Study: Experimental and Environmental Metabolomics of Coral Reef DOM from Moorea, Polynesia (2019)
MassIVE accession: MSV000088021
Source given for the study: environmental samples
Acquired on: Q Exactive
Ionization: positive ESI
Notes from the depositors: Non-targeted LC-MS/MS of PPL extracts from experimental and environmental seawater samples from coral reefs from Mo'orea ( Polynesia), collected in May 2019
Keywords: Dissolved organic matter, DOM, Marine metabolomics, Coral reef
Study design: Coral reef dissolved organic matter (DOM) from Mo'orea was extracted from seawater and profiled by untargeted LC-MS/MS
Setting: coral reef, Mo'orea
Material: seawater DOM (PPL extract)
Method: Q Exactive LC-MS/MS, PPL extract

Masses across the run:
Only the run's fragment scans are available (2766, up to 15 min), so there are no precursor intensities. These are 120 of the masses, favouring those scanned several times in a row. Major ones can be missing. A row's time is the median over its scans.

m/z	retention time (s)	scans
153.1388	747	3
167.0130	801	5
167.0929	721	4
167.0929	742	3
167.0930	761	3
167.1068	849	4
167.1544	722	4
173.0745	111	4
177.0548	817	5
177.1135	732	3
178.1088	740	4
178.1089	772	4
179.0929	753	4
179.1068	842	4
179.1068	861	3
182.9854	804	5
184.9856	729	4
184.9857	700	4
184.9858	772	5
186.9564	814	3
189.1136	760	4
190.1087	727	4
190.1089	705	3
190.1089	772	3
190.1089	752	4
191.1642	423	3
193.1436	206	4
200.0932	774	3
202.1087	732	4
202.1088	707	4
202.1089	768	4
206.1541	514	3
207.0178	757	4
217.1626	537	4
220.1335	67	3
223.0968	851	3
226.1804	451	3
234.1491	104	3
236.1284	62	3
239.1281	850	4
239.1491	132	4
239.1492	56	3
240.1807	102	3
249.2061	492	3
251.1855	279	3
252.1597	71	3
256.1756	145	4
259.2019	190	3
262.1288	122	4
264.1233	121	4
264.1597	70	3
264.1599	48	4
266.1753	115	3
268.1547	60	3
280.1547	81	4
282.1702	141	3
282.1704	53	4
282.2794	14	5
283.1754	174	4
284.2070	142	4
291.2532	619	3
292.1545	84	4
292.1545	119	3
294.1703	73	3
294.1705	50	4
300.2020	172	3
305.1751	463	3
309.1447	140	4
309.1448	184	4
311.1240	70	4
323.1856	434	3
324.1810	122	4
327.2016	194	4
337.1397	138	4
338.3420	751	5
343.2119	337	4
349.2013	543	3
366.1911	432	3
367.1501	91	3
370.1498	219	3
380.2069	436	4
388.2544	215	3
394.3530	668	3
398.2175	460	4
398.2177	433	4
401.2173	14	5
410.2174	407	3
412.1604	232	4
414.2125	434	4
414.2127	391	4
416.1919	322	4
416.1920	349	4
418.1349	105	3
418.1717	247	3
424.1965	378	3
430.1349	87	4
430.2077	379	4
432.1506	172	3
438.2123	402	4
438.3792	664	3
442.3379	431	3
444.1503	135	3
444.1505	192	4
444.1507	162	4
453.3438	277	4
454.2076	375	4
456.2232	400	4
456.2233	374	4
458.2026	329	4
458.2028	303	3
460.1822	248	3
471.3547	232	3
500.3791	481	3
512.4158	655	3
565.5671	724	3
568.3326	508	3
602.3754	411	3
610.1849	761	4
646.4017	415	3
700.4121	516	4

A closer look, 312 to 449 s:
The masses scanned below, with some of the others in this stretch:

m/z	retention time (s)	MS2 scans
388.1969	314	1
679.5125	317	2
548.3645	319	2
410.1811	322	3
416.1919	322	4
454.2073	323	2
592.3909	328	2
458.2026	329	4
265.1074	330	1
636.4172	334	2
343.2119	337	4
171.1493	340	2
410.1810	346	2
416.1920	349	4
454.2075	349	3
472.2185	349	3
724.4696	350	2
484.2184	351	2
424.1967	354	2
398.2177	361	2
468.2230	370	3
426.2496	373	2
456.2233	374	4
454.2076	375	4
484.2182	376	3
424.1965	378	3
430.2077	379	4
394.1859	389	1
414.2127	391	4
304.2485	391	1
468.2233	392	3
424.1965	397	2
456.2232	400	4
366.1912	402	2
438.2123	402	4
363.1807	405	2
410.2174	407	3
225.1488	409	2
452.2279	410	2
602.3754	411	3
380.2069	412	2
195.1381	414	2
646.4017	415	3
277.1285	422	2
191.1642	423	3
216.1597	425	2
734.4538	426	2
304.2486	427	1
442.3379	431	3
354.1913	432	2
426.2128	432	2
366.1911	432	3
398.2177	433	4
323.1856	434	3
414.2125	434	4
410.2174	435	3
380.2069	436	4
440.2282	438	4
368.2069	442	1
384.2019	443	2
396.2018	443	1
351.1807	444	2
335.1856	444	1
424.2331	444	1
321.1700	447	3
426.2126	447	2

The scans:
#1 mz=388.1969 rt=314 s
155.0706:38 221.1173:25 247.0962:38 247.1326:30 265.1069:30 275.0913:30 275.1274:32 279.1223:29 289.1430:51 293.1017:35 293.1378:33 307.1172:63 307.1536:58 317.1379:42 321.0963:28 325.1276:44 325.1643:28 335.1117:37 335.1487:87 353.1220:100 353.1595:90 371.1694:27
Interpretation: Composition C18H30NO8+; not identified further. Confidence 1.00.
Peaks:
  155.0706 C8H11O3+
  221.1173 C13H17O3+ (C5H13NO5 lost)
  247.1326 C15H19O3+
  275.0913 C15H15O5+
  275.1274 C16H19O4+
  279.1223 C15H19O5+
  289.1430 C17H21O4+
  293.1017 C15H17O6+
  293.1378 C16H21O5+
  307.1172 C16H19O6+
  307.1536 C17H23O5+
  317.1379 C18H21O5+
  325.1276 C16H21O7+
  325.1643 C17H25O6+ (CH5NO2 lost)
  335.1487 C18H23O6+ (2 H2O + NH3 lost)
  353.1595 C18H25O7+ (H2O + NH3 lost)
  371.1694 C18H27O8+ (NH3 lost)

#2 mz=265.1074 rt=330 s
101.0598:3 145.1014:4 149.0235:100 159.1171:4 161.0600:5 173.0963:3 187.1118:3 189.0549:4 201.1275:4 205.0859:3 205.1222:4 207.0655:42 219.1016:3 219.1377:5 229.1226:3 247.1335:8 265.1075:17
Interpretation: Composition C14H17O5+; not identified further. Confidence 1.00.
Peaks:
  149.0235 C8H5O3+ (C6H12O2 lost)
  159.1171 C12H15+ (C2H2O5 lost)
  161.0600 C10H9O2+ (C4H8O3 lost)
  189.0549 C11H9O3+ (C3H8O2 lost)
  207.0655 C11H11O4+ (C3H6O lost)
  265.1075 C14H17O5+ precursor

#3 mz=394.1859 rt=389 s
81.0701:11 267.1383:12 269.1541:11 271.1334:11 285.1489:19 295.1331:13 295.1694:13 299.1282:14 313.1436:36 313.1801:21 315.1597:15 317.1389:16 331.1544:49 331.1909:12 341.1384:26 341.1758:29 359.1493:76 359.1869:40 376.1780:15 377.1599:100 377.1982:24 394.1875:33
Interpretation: Composition C20H28NO7+; not identified further. Confidence 1.00.
Peaks:
  81.0701 C6H9+
  267.1383 C18H19O2+
  269.1541 C18H21O2+ (C2H7NO5 lost)
  271.1334 C17H19O3+ (C3H9NO4 lost)
  285.1489 C18H21O3+ (C2H7NO4 lost)
  295.1331 C19H19O3+
  299.1282 C18H19O4+
  313.1436 C19H21O4+
  315.1597 C19H23O4+ (CH5NO3 lost)
  317.1389 C18H21O5+ (C2H7NO2 lost)
  331.1544 C19H23O5+ (CH5NO2 lost)
  341.1384 C20H21O5+ (2 H2O + NH3 lost)
  359.1493 C20H23O6+ (H2O + NH3 lost)
  377.1599 C20H25O7+ (NH3 lost)
  394.1875 C20H28NO7+ precursor

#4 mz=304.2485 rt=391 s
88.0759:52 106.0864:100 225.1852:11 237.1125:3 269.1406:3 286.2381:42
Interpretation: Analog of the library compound (O=C(CCCCCCCCCO)N(CCO)CCO); mass difference +28.0313, +C2H4. That gives C16H33NO4 ([M+H]+). The scaffold is a hypothesis.
Peaks:
  88.0759 C4H10NO+
  106.0864 C4H12NO2+ (C12H22O2 lost)
  286.2381 C16H32NO3+ (H2O lost)

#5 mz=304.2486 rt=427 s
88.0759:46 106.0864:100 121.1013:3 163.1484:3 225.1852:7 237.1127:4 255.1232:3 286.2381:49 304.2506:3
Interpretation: Level 3: related to the [M+H]+ ion of a known compound, O=C(CCCCCCCCCO)N(CCO)CCO, with +C2H4 (+28.0313 Da). Ion C16H34NO4+, neutral C16H33NO4. The link is tentative.
Peaks:
  88.0759 C4H10NO+
  106.0864 C4H12NO2+ (C12H22O2 lost)
  121.1013 C9H13+
  163.1484 C12H19+
  286.2381 C16H32NO3+ (H2O lost)
  304.2506 C16H34NO4+ precursor

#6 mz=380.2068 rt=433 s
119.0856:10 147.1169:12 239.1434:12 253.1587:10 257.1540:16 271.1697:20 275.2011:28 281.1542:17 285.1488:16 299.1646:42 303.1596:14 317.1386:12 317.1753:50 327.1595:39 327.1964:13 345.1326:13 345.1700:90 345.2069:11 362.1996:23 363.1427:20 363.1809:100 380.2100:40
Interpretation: Composition C20H30NO6+; not identified further. Confidence 1.00.
Peaks:
  119.0856 C9H11+
  147.1169 C11H15+
  239.1434 C17H19O+
  253.1587 C18H21O+
  257.1540 C17H21O2+ (C3H9NO4 lost)
  271.1697 C18H23O2+ (C2H7NO4 lost)
  275.2011 C18H27O2+ (C2H3NO4 lost)
  281.1542 C19H21O2+
  285.1488 C18H21O3+
  299.1646 C19H23O3+
  303.1596 C18H23O4+ (C2H7NO2 lost)
  317.1386 C18H21O5+
  317.1753 C19H25O4+ (CH5NO2 lost)
  327.1595 C20H23O4+ (2 H2O + NH3 lost)
  345.1700 C20H25O5+ (H2O + NH3 lost)
  363.1809 C20H27O6+ (NH3 lost)
  380.2100 C20H30NO6+ precursor

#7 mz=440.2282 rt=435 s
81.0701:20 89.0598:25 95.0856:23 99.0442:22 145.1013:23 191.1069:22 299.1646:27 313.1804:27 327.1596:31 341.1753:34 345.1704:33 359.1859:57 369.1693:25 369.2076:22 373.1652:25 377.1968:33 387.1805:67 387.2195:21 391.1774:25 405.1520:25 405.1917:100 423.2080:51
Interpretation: C22H34NO8+; most likely C22H30O8 as [M+NH4]+. No structure assigned. Confidence 0.97.
Peaks:
  81.0701 C6H9+
  89.0598 C4H9O2+
  95.0856 C7H11+
  99.0442 C5H7O2+
  145.1013 C11H13+
  191.1069 C12H15O2+
  299.1646 C19H23O3+
  313.1804 C20H25O3+
  327.1596 C20H23O4+
  341.1753 C21H25O4+
  345.1704 C20H25O5+
  359.1859 C21H27O5+
  369.1693 C22H25O5+
  373.1652 C21H25O6+
  377.1968 C21H29O6+ (CH5NO2 lost)
  387.1805 C22H27O6+ (2 H2O + NH3 lost)
  405.1917 C22H29O7+ (H2O + NH3 lost)

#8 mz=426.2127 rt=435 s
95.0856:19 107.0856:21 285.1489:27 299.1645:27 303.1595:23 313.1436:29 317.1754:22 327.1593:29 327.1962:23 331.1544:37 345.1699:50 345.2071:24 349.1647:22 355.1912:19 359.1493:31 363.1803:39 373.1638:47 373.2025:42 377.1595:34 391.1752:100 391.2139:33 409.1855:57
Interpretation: C21H32NO8+; most likely C21H28O8 as [M+NH4]+. No structure assigned. Confidence 0.98.
Peaks:
  95.0856 C7H11+
  107.0856 C8H11+
  285.1489 C18H21O3+
  299.1645 C19H23O3+
  303.1595 C18H23O4+ (C3H9NO4 lost)
  313.1436 C19H21O4+
  317.1754 C19H25O4+ (C2H7NO4 lost)
  327.1593 C20H23O4+
  331.1544 C19H23O5+
  345.1699 C20H25O5+
  349.1647 C19H25O6+ (C2H7NO2 lost)
  359.1493 C20H23O6+
  363.1803 C20H27O6+ (CH5NO2 lost)
  373.1638 C21H25O6+ (2 H2O + NH3 lost)
  377.1595 C20H25O7+
  391.1752 C21H27O7+ (H2O + NH3 lost)
  409.1855 C21H29O8+ (NH3 lost)

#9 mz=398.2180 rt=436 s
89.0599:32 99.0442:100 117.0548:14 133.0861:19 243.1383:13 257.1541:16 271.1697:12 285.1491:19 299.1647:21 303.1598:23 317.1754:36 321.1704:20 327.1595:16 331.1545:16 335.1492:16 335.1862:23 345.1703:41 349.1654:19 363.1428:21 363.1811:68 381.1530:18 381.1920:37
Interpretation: C20H32NO7+; most likely C20H28O7 as [M+NH4]+. No structure assigned. Confidence 0.97.
Peaks:
  89.0599 C4H9O2+
  99.0442 C5H7O2+
  117.0548 C5H9O3+
  133.0861 C6H13O3+
  257.1541 C17H21O2+
  271.1697 C18H23O2+
  285.1491 C18H21O3+
  299.1647 C19H23O3+
  303.1598 C18H23O4+
  317.1754 C19H25O4+
  321.1704 C18H25O5+ (C2H7NO2 lost)
  327.1595 C20H23O4+
  331.1545 C19H23O5+
  335.1492 C18H23O6+
  335.1862 C19H27O5+ (CH5NO2 lost)
  345.1703 C20H25O5+ (2 H2O + NH3 lost)
  349.1654 C19H25O6+
  363.1811 C20H27O6+ (H2O + NH3 lost)
  381.1920 C20H29O7+ (NH3 lost)

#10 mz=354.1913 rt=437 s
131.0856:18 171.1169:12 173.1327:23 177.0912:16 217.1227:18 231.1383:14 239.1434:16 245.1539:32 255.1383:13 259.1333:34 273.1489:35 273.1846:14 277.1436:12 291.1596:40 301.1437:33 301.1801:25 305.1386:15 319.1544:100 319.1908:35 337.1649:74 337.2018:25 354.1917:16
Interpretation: C18H28NO6+; most likely C18H24O6 as [M+NH4]+. No structure assigned. Confidence 0.96.
Peaks:
  131.0856 C10H11+
  171.1169 C13H15+ (C5H13NO6 lost)
  173.1327 C13H17+ (C5H11NO6 lost)
  177.0912 C11H13O2+ (C7H15NO4 lost)
  217.1227 C14H17O2+ (C4H11NO4 lost)
  231.1383 C15H19O2+ (C3H9NO4 lost)
  239.1434 C17H19O+
  245.1539 C16H21O2+ (C2H7NO4 lost)
  255.1383 C17H19O2+
  259.1333 C16H19O3+
  273.1489 C17H21O3+
  277.1436 C16H21O4+ (C2H7NO2 lost)
  291.1596 C17H23O4+ (CH5NO2 lost)
  301.1437 C18H21O4+ (2 H2O + NH3 lost)
  305.1386 C17H21O5+
  319.1544 C18H23O5+ (H2O + NH3 lost)
  337.1649 C18H25O6+ (NH3 lost)
  354.1917 C18H28NO6+ precursor

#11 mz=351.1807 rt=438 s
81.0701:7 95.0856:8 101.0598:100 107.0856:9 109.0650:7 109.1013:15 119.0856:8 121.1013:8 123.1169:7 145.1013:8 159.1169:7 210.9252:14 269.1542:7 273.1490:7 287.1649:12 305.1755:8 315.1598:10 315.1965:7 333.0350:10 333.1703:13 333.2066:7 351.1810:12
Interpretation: Composition C19H27O6+; not identified further. Confidence 0.93.
Peaks:
  81.0701 C6H9+
  95.0856 C7H11+
  101.0598 C5H9O2+
  107.0856 C8H11+
  109.0650 C7H9O+
  109.1013 C8H13+
  119.0856 C9H11+
  121.1013 C9H13+
  123.1169 C9H15+
  145.1013 C11H13+
  159.1169 C12H15+ (C7H12O6 lost)
  269.1542 C18H21O2+
  273.1490 C17H21O3+ (C2H6O3 lost)
  287.1649 C18H23O3+ (CH2O2 + H2O lost)
  305.1755 C18H25O4+ (CH2O2 lost)
  315.1598 C19H23O4+ (2 H2O lost)
  333.1703 C19H25O5+ (H2O lost)
  351.1810 C19H27O6+ precursor

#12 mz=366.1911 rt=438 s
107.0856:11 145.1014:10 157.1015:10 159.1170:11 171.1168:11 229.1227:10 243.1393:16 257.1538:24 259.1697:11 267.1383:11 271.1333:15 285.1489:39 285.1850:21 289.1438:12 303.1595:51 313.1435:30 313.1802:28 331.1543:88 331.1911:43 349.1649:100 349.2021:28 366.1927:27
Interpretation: C19H28NO6+; most likely C19H24O6 as [M+NH4]+. No structure assigned. Confidence 0.97.
Peaks:
  107.0856 C8H11+
  145.1014 C11H13+
  157.1015 C12H13+
  159.1170 C12H15+
  171.1168 C13H15+ (C6H13NO6 lost)
  229.1227 C15H17O2+ (C4H11NO4 lost)
  257.1538 C17H21O2+ (C2H7NO4 lost)
  259.1697 C17H23O2+ (C2H5NO4 lost)
  267.1383 C18H19O2+
  271.1333 C17H19O3+
  285.1489 C18H21O3+
  289.1438 C17H21O4+ (C2H7NO2 lost)
  303.1595 C18H23O4+ (CH5NO2 lost)
  313.1435 C19H21O4+ (2 H2O + NH3 lost)
  331.1543 C19H23O5+ (H2O + NH3 lost)
  349.1649 C19H25O6+ (NH3 lost)
  366.1927 C19H28NO6+ precursor

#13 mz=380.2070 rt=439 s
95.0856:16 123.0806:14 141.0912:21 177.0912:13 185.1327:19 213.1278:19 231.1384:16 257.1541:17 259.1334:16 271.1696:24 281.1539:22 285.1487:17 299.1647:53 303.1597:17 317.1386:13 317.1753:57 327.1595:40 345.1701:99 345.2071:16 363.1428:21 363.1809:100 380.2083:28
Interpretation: C20H30NO6+; most likely C20H26O6 as [M+NH4]+. No structure assigned. Confidence 0.97.
Peaks:
  95.0856 C7H11+
  123.0806 C8H11O+
  141.0912 C8H13O2+
  177.0912 C11H13O2+
  185.1327 C14H17+ (C6H13NO6 lost)
  213.1278 C15H17O+ (C5H13NO5 lost)
  231.1384 C15H19O2+ (C5H11NO4 lost)
  257.1541 C17H21O2+ (C3H9NO4 lost)
  259.1334 C16H19O3+ (C4H11NO3 lost)
  271.1696 C18H23O2+ (C2H7NO4 lost)
  281.1539 C19H21O2+
  285.1487 C18H21O3+
  299.1647 C19H23O3+
  303.1597 C18H23O4+ (C2H7NO2 lost)
  317.1386 C18H21O5+
  317.1753 C19H25O4+ (CH5NO2 lost)
  327.1595 C20H23O4+ (2 H2O + NH3 lost)
  345.1701 C20H25O5+ (H2O + NH3 lost)
  363.1809 C20H27O6+ (NH3 lost)
  380.2083 C20H30NO6+ precursor

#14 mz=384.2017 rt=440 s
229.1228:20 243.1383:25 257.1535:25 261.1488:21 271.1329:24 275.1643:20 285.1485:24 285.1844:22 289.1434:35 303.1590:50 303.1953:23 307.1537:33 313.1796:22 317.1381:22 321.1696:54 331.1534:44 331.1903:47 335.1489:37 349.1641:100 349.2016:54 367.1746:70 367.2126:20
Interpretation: C19H30NO7+; most likely C19H26O7 as [M+NH4]+. No structure assigned. Confidence 0.98.
Peaks:
  243.1383 C16H19O2+
  257.1535 C17H21O2+
  261.1488 C16H21O3+ (C3H9NO4 lost)
  271.1329 C17H19O3+
  275.1643 C17H23O3+ (C2H7NO4 lost)
  285.1485 C18H21O3+
  289.1434 C17H21O4+
  303.1590 C18H23O4+
  307.1537 C17H23O5+ (C2H7NO2 lost)
  317.1381 C18H21O5+
  321.1696 C18H25O5+ (CH5NO2 lost)
  331.1534 C19H23O5+ (2 H2O + NH3 lost)
  335.1489 C18H23O6+
  349.1641 C19H25O6+ (H2O + NH3 lost)
  367.1746 C19H27O7+ (NH3 lost)

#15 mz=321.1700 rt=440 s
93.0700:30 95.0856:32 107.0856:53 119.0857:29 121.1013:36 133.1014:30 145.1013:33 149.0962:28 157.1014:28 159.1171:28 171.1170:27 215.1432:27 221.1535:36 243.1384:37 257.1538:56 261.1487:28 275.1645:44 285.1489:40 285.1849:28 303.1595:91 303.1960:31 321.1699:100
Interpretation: Composition C18H25O5+; not identified further. Confidence 1.00.
Peaks:
  93.0700 C7H9+
  95.0856 C7H11+
  107.0856 C8H11+
  119.0857 C9H11+
  121.1013 C9H13+
  133.1014 C10H13+ (C8H12O5 lost)
  145.1013 C11H13+ (C7H12O5 lost)
  149.0962 C10H13O+ (C8H12O4 lost)
  157.1014 C12H13+ (C6H12O5 lost)
  159.1171 C12H15+ (C6H10O5 lost)
  171.1170 C13H15+ (C5H10O5 lost)
  215.1432 C15H19O+ (C3H6O4 lost)
  221.1535 C14H21O2+ (C4H4O3 lost)
  243.1384 C16H19O2+ (C2H6O3 lost)
  257.1538 C17H21O2+ (CH2O2 + H2O lost)
  261.1487 C16H21O3+ (C2H4O2 lost)
  275.1645 C17H23O3+ (CH2O2 lost)
  285.1489 C18H21O3+ (2 H2O lost)
  303.1595 C18H23O4+ (H2O lost)
  321.1699 C18H25O5+ precursor

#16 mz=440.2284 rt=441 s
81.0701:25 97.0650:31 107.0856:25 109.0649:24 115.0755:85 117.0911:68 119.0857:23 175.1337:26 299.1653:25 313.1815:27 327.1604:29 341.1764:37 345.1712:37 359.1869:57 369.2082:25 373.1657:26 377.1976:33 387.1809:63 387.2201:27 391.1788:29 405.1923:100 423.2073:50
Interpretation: C22H34NO8+; most likely C22H30O8 as [M+NH4]+. No structure assigned. Confidence 0.99.
Peaks:
  81.0701 C6H9+
  97.0650 C6H9O+
  107.0856 C8H11+
  109.0649 C7H9O+
  115.0755 C6H11O2+
  117.0911 C6H13O2+
  119.0857 C9H11+
  175.1337 C9H19O3+
  299.1653 C19H23O3+
  327.1604 C20H23O4+
  373.1657 C21H25O6+
  387.1809 C22H27O6+ (2 H2O + NH3 lost)
  405.1923 C22H29O7+ (H2O + NH3 lost)

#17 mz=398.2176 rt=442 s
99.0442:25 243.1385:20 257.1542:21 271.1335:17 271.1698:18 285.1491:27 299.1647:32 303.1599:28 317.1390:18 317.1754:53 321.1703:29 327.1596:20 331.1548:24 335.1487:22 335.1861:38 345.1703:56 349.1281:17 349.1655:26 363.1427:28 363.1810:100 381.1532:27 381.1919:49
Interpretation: C20H32NO7+; most likely C20H28O7 as [M+NH4]+. No structure assigned. Confidence 0.99.
Peaks:
  99.0442 C5H7O2+
  257.1542 C17H21O2+
  271.1335 C17H19O3+
  271.1698 C18H23O2+
  285.1491 C18H21O3+
  299.1647 C19H23O3+
  303.1599 C18H23O4+
  317.1390 C18H21O5+
  317.1754 C19H25O4+
  321.1703 C18H25O5+ (C2H7NO2 lost)
  327.1596 C20H23O4+
  331.1548 C19H23O5+
  335.1487 C18H23O6+
  335.1861 C19H27O5+ (CH5NO2 lost)
  345.1703 C20H25O5+ (2 H2O + NH3 lost)
  349.1655 C19H25O6+
  363.1810 C20H27O6+ (H2O + NH3 lost)
  381.1919 C20H29O7+ (NH3 lost)

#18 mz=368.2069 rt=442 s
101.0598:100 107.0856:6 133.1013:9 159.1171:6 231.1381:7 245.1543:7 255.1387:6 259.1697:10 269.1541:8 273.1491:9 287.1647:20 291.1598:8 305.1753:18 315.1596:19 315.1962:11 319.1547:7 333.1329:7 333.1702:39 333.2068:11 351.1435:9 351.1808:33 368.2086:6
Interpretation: C19H30NO6+; most likely C19H26O6 as [M+NH4]+. No structure assigned. Confidence 0.99.
Peaks:
  101.0598 C5H9O2+
  107.0856 C8H11+
  133.1013 C10H13+
  159.1171 C12H15+
  231.1381 C15H19O2+ (C4H11NO4 lost)
  245.1543 C16H21O2+ (C3H9NO4 lost)
  255.1387 C17H19O2+
  259.1697 C17H23O2+ (C2H7NO4 lost)
  269.1541 C18H21O2+
  273.1491 C17H21O3+
  287.1647 C18H23O3+
  291.1598 C17H23O4+ (C2H7NO2 lost)
  305.1753 C18H25O4+ (CH5NO2 lost)
  315.1596 C19H23O4+ (2 H2O + NH3 lost)
  319.1547 C18H23O5+
  333.1702 C19H25O5+ (H2O + NH3 lost)
  351.1808 C19H27O6+ (NH3 lost)
  368.2086 C19H30NO6+ precursor

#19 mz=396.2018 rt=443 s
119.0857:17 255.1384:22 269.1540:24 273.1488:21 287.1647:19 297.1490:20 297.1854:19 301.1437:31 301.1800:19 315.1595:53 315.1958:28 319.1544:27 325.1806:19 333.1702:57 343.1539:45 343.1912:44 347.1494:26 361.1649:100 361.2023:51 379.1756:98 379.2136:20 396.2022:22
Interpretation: C20H30NO7+; most likely C20H26O7 as [M+NH4]+. No structure assigned. Confidence 0.98.
Peaks:
  119.0857 C9H11+
  255.1384 C17H19O2+
  269.1540 C18H21O2+
  273.1488 C17H21O3+ (C3H9NO4 lost)
  287.1647 C18H23O3+ (C2H7NO4 lost)
  297.1490 C19H21O3+
  301.1437 C18H21O4+
  301.1800 C19H25O3+ (CH5NO4 lost)
  315.1595 C19H23O4+
  319.1544 C18H23O5+ (C2H7NO2 lost)
  333.1702 C19H25O5+ (CH5NO2 lost)
  343.1539 C20H23O5+ (2 H2O + NH3 lost)
  347.1494 C19H23O6+
  361.1649 C20H25O6+ (H2O + NH3 lost)
  379.1756 C20H27O7+ (NH3 lost)
  396.2022 C20H30NO7+ precursor

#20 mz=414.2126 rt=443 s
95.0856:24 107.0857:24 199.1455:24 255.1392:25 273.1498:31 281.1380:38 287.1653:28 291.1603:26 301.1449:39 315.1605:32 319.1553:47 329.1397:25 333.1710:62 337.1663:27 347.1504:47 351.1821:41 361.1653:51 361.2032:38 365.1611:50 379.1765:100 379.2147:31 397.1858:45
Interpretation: C20H32NO8+; most likely C20H28O8 as [M+NH4]+. No structure assigned. Confidence 0.98.
Peaks:
  95.0856 C7H11+
  107.0857 C8H11+
  273.1498 C17H21O3+
  281.1380 C15H21O5+ (C5H11NO3 lost)
  287.1653 C18H23O3+
  291.1603 C17H23O4+ (C3H9NO4 lost)
  319.1553 C18H23O5+
  333.1710 C19H25O5+
  361.1653 C20H25O6+ (2 H2O + NH3 lost)
  379.1765 C20H27O7+ (H2O + NH3 lost)
  397.1858 C20H29O8+ (NH3 lost)

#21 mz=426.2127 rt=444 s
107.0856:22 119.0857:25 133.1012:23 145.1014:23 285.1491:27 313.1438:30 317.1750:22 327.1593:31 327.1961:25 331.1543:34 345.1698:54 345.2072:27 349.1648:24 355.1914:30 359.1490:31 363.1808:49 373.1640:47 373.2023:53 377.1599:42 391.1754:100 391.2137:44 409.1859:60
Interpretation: C21H32NO8+; most likely C21H28O8 as [M+NH4]+. No structure assigned. Confidence 0.96.
Peaks:
  107.0856 C8H11+
  119.0857 C9H11+
  133.1012 C10H13+
  145.1014 C11H13+
  285.1491 C18H21O3+
  313.1438 C19H21O4+
  317.1750 C19H25O4+ (C2H7NO4 lost)
  327.1593 C20H23O4+
  331.1543 C19H23O5+
  345.1698 C20H25O5+
  349.1648 C19H25O6+ (C2H7NO2 lost)
  359.1490 C20H23O6+
  363.1808 C20H27O6+ (CH5NO2 lost)
  373.1640 C21H25O6+ (2 H2O + NH3 lost)
  377.1599 C20H25O7+
  391.1754 C21H27O7+ (H2O + NH3 lost)
  409.1859 C21H29O8+ (NH3 lost)

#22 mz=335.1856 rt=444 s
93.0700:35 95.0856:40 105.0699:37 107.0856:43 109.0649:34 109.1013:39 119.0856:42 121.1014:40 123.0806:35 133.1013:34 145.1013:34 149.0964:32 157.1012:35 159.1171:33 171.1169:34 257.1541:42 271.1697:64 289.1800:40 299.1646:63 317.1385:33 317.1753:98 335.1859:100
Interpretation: Composition C19H27O5+; not identified further. Confidence 1.00.
Peaks:
  93.0700 C7H9+
  95.0856 C7H11+
  105.0699 C8H9+
  107.0856 C8H11+
  109.0649 C7H9O+
  109.1013 C8H13+
  119.0856 C9H11+
  121.1014 C9H13+
  123.0806 C8H11O+
  133.1013 C10H13+
  145.1013 C11H13+ (C8H14O5 lost)
  149.0964 C10H13O+ (C9H14O4 lost)
  157.1012 C12H13+ (C7H14O5 lost)
  159.1171 C12H15+ (C7H12O5 lost)
  171.1169 C13H15+ (C6H12O5 lost)
  257.1541 C17H21O2+ (C2H6O3 lost)
  271.1697 C18H23O2+ (CH2O2 + H2O lost)
  289.1800 C18H25O3+ (CH2O2 lost)
  299.1646 C19H23O3+ (2 H2O lost)
  317.1753 C19H25O4+ (H2O lost)
  335.1859 C19H27O5+ precursor

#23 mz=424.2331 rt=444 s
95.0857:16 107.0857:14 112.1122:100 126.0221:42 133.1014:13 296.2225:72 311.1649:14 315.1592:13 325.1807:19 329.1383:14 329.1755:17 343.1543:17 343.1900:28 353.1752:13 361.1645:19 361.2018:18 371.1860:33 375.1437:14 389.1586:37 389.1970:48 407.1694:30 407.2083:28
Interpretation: Composition C22H34NO7+; not identified further. Confidence 1.00.
Peaks:
  95.0857 C7H11+
  107.0857 C8H11+
  133.1014 C10H13+
  296.2225 C17H30NO3+ (C5H4O4 lost)
  311.1649 C20H23O3+
  315.1592 C19H23O4+
  325.1807 C21H25O3+
  329.1383 C19H21O5+
  329.1755 C20H25O4+
  343.1543 C20H23O5+
  343.1900 C21H27O4+
  353.1752 C22H25O4+
  361.1645 C20H25O6+
  361.2018 C21H29O5+ (CH5NO2 lost)
  371.1860 C22H27O5+ (2 H2O + NH3 lost)
  389.1970 C22H29O6+ (H2O + NH3 lost)

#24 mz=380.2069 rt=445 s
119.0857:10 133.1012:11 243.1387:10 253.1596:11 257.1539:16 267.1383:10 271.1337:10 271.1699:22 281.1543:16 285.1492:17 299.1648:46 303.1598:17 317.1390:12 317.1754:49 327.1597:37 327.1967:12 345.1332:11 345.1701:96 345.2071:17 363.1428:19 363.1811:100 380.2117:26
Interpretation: C20H30NO6+; most likely C20H26O6 as [M+NH4]+. No structure assigned. Confidence 0.99.
Peaks:
  119.0857 C9H11+
  133.1012 C10H13+
  243.1387 C16H19O2+ (C4H11NO4 lost)
  253.1596 C18H21O+
  257.1539 C17H21O2+ (C3H9NO4 lost)
  267.1383 C18H19O2+
  271.1337 C17H19O3+
  271.1699 C18H23O2+ (C2H7NO4 lost)
  281.1543 C19H21O2+
  285.1492 C18H21O3+
  299.1648 C19H23O3+
  303.1598 C18H23O4+ (C2H7NO2 lost)
  317.1390 C18H21O5+
  317.1754 C19H25O4+ (CH5NO2 lost)
  327.1597 C20H23O4+ (2 H2O + NH3 lost)
  345.1701 C20H25O5+ (H2O + NH3 lost)
  363.1811 C20H27O6+ (NH3 lost)
  380.2117 C20H30NO6+ precursor

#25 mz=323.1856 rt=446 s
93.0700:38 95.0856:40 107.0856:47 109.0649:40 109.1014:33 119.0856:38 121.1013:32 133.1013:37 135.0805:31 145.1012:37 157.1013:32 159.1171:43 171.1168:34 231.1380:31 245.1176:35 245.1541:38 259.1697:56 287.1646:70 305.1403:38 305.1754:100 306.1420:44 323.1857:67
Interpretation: C18H27O5+; most likely C18H26O5 as [M+H]+. No structure assigned. Confidence 0.86.
Peaks:
  93.0700 C7H9+
  95.0856 C7H11+
  107.0856 C8H11+
  109.0649 C7H9O+
  109.1014 C8H13+
  119.0856 C9H11+
  121.1013 C9H13+
  133.1013 C10H13+ (C8H14O5 lost)
  135.0805 C9H11O+ (C9H16O4 lost)
  145.1012 C11H13+ (C7H14O5 lost)
  157.1013 C12H13+ (C6H14O5 lost)
  159.1171 C12H15+ (C6H12O5 lost)
  171.1168 C13H15+ (C5H12O5 lost)
  231.1380 C15H19O2+ (C3H8O3 lost)
  245.1176 C15H17O3+
  245.1541 C16H21O2+ (C2H6O3 lost)
  259.1697 C17H23O2+ (CH2O2 + H2O lost)
  287.1646 C18H23O3+ (2 H2O lost)
  305.1754 C18H25O4+ (H2O lost)
  323.1857 C18H27O5+ precursor

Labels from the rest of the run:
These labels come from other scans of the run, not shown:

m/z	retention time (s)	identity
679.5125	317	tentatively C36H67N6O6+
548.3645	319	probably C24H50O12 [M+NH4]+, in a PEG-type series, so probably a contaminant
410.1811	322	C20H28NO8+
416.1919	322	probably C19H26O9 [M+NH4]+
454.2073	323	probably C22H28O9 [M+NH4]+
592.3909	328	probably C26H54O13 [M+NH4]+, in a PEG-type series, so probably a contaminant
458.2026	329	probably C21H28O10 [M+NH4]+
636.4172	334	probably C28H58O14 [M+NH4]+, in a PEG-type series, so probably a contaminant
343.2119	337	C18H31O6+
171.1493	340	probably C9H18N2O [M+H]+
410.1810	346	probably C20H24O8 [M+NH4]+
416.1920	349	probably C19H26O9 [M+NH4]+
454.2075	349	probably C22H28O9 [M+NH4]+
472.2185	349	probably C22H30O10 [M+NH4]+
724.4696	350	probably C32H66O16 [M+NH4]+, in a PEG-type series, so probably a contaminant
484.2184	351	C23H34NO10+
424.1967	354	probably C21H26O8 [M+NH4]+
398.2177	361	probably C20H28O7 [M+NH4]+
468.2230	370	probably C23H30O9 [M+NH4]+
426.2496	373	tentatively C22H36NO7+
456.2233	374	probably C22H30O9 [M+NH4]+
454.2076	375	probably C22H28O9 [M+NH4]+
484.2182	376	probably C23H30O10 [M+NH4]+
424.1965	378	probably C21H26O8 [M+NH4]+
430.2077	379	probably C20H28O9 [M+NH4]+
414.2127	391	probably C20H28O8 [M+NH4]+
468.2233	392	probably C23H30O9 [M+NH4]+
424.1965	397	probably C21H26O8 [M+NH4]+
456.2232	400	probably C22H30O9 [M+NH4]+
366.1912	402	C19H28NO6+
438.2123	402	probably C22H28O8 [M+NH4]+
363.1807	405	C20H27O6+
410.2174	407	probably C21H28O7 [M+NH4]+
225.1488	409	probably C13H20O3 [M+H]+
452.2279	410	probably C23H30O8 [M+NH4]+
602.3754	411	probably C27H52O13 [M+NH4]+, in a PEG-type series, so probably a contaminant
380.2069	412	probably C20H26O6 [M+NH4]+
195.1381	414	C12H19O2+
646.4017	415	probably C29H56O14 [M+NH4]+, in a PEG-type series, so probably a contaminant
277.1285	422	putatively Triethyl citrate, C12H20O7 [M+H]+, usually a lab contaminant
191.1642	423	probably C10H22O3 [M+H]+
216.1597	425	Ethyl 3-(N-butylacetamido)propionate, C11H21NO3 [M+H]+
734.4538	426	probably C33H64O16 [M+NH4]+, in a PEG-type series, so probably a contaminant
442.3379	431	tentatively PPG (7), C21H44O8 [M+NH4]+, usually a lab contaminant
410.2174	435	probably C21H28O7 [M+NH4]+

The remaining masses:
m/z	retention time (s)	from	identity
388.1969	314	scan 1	C18H30NO8+
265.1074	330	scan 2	C14H17O5+
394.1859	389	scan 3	C20H28NO7+
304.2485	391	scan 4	probably C16H33NO4 [M+H]+
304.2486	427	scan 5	probably C16H33NO4 [M+H]+
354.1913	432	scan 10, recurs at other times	probably C18H24O6 [M+NH4]+ (perhaps background, or a peak's tail)
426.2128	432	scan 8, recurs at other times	probably C21H28O8 [M+NH4]+ (perhaps background, or a peak's tail)
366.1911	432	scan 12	probably C19H24O6 [M+NH4]+
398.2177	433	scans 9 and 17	probably C20H28O7 [M+NH4]+
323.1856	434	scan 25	probably C18H26O5 [M+H]+
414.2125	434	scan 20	probably C20H28O8 [M+NH4]+
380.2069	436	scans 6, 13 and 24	probably C20H26O6 [M+NH4]+
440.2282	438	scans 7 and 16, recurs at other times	probably C22H30O8 [M+NH4]+ (perhaps background, or a peak's tail)
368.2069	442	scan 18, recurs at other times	probably C19H26O6 [M+NH4]+ (perhaps background, or a peak's tail)
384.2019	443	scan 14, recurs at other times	probably C19H26O7 [M+NH4]+ (perhaps background, or a peak's tail)
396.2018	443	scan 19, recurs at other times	probably C20H26O7 [M+NH4]+ (perhaps background, or a peak's tail)
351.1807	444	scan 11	C19H27O6+
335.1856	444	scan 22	C19H27O5+
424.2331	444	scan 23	C22H34NO7+
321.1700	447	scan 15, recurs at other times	C18H25O5+ (perhaps background, or a peak's tail)
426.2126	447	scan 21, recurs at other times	probably C21H28O8 [M+NH4]+ (perhaps background, or a peak's tail)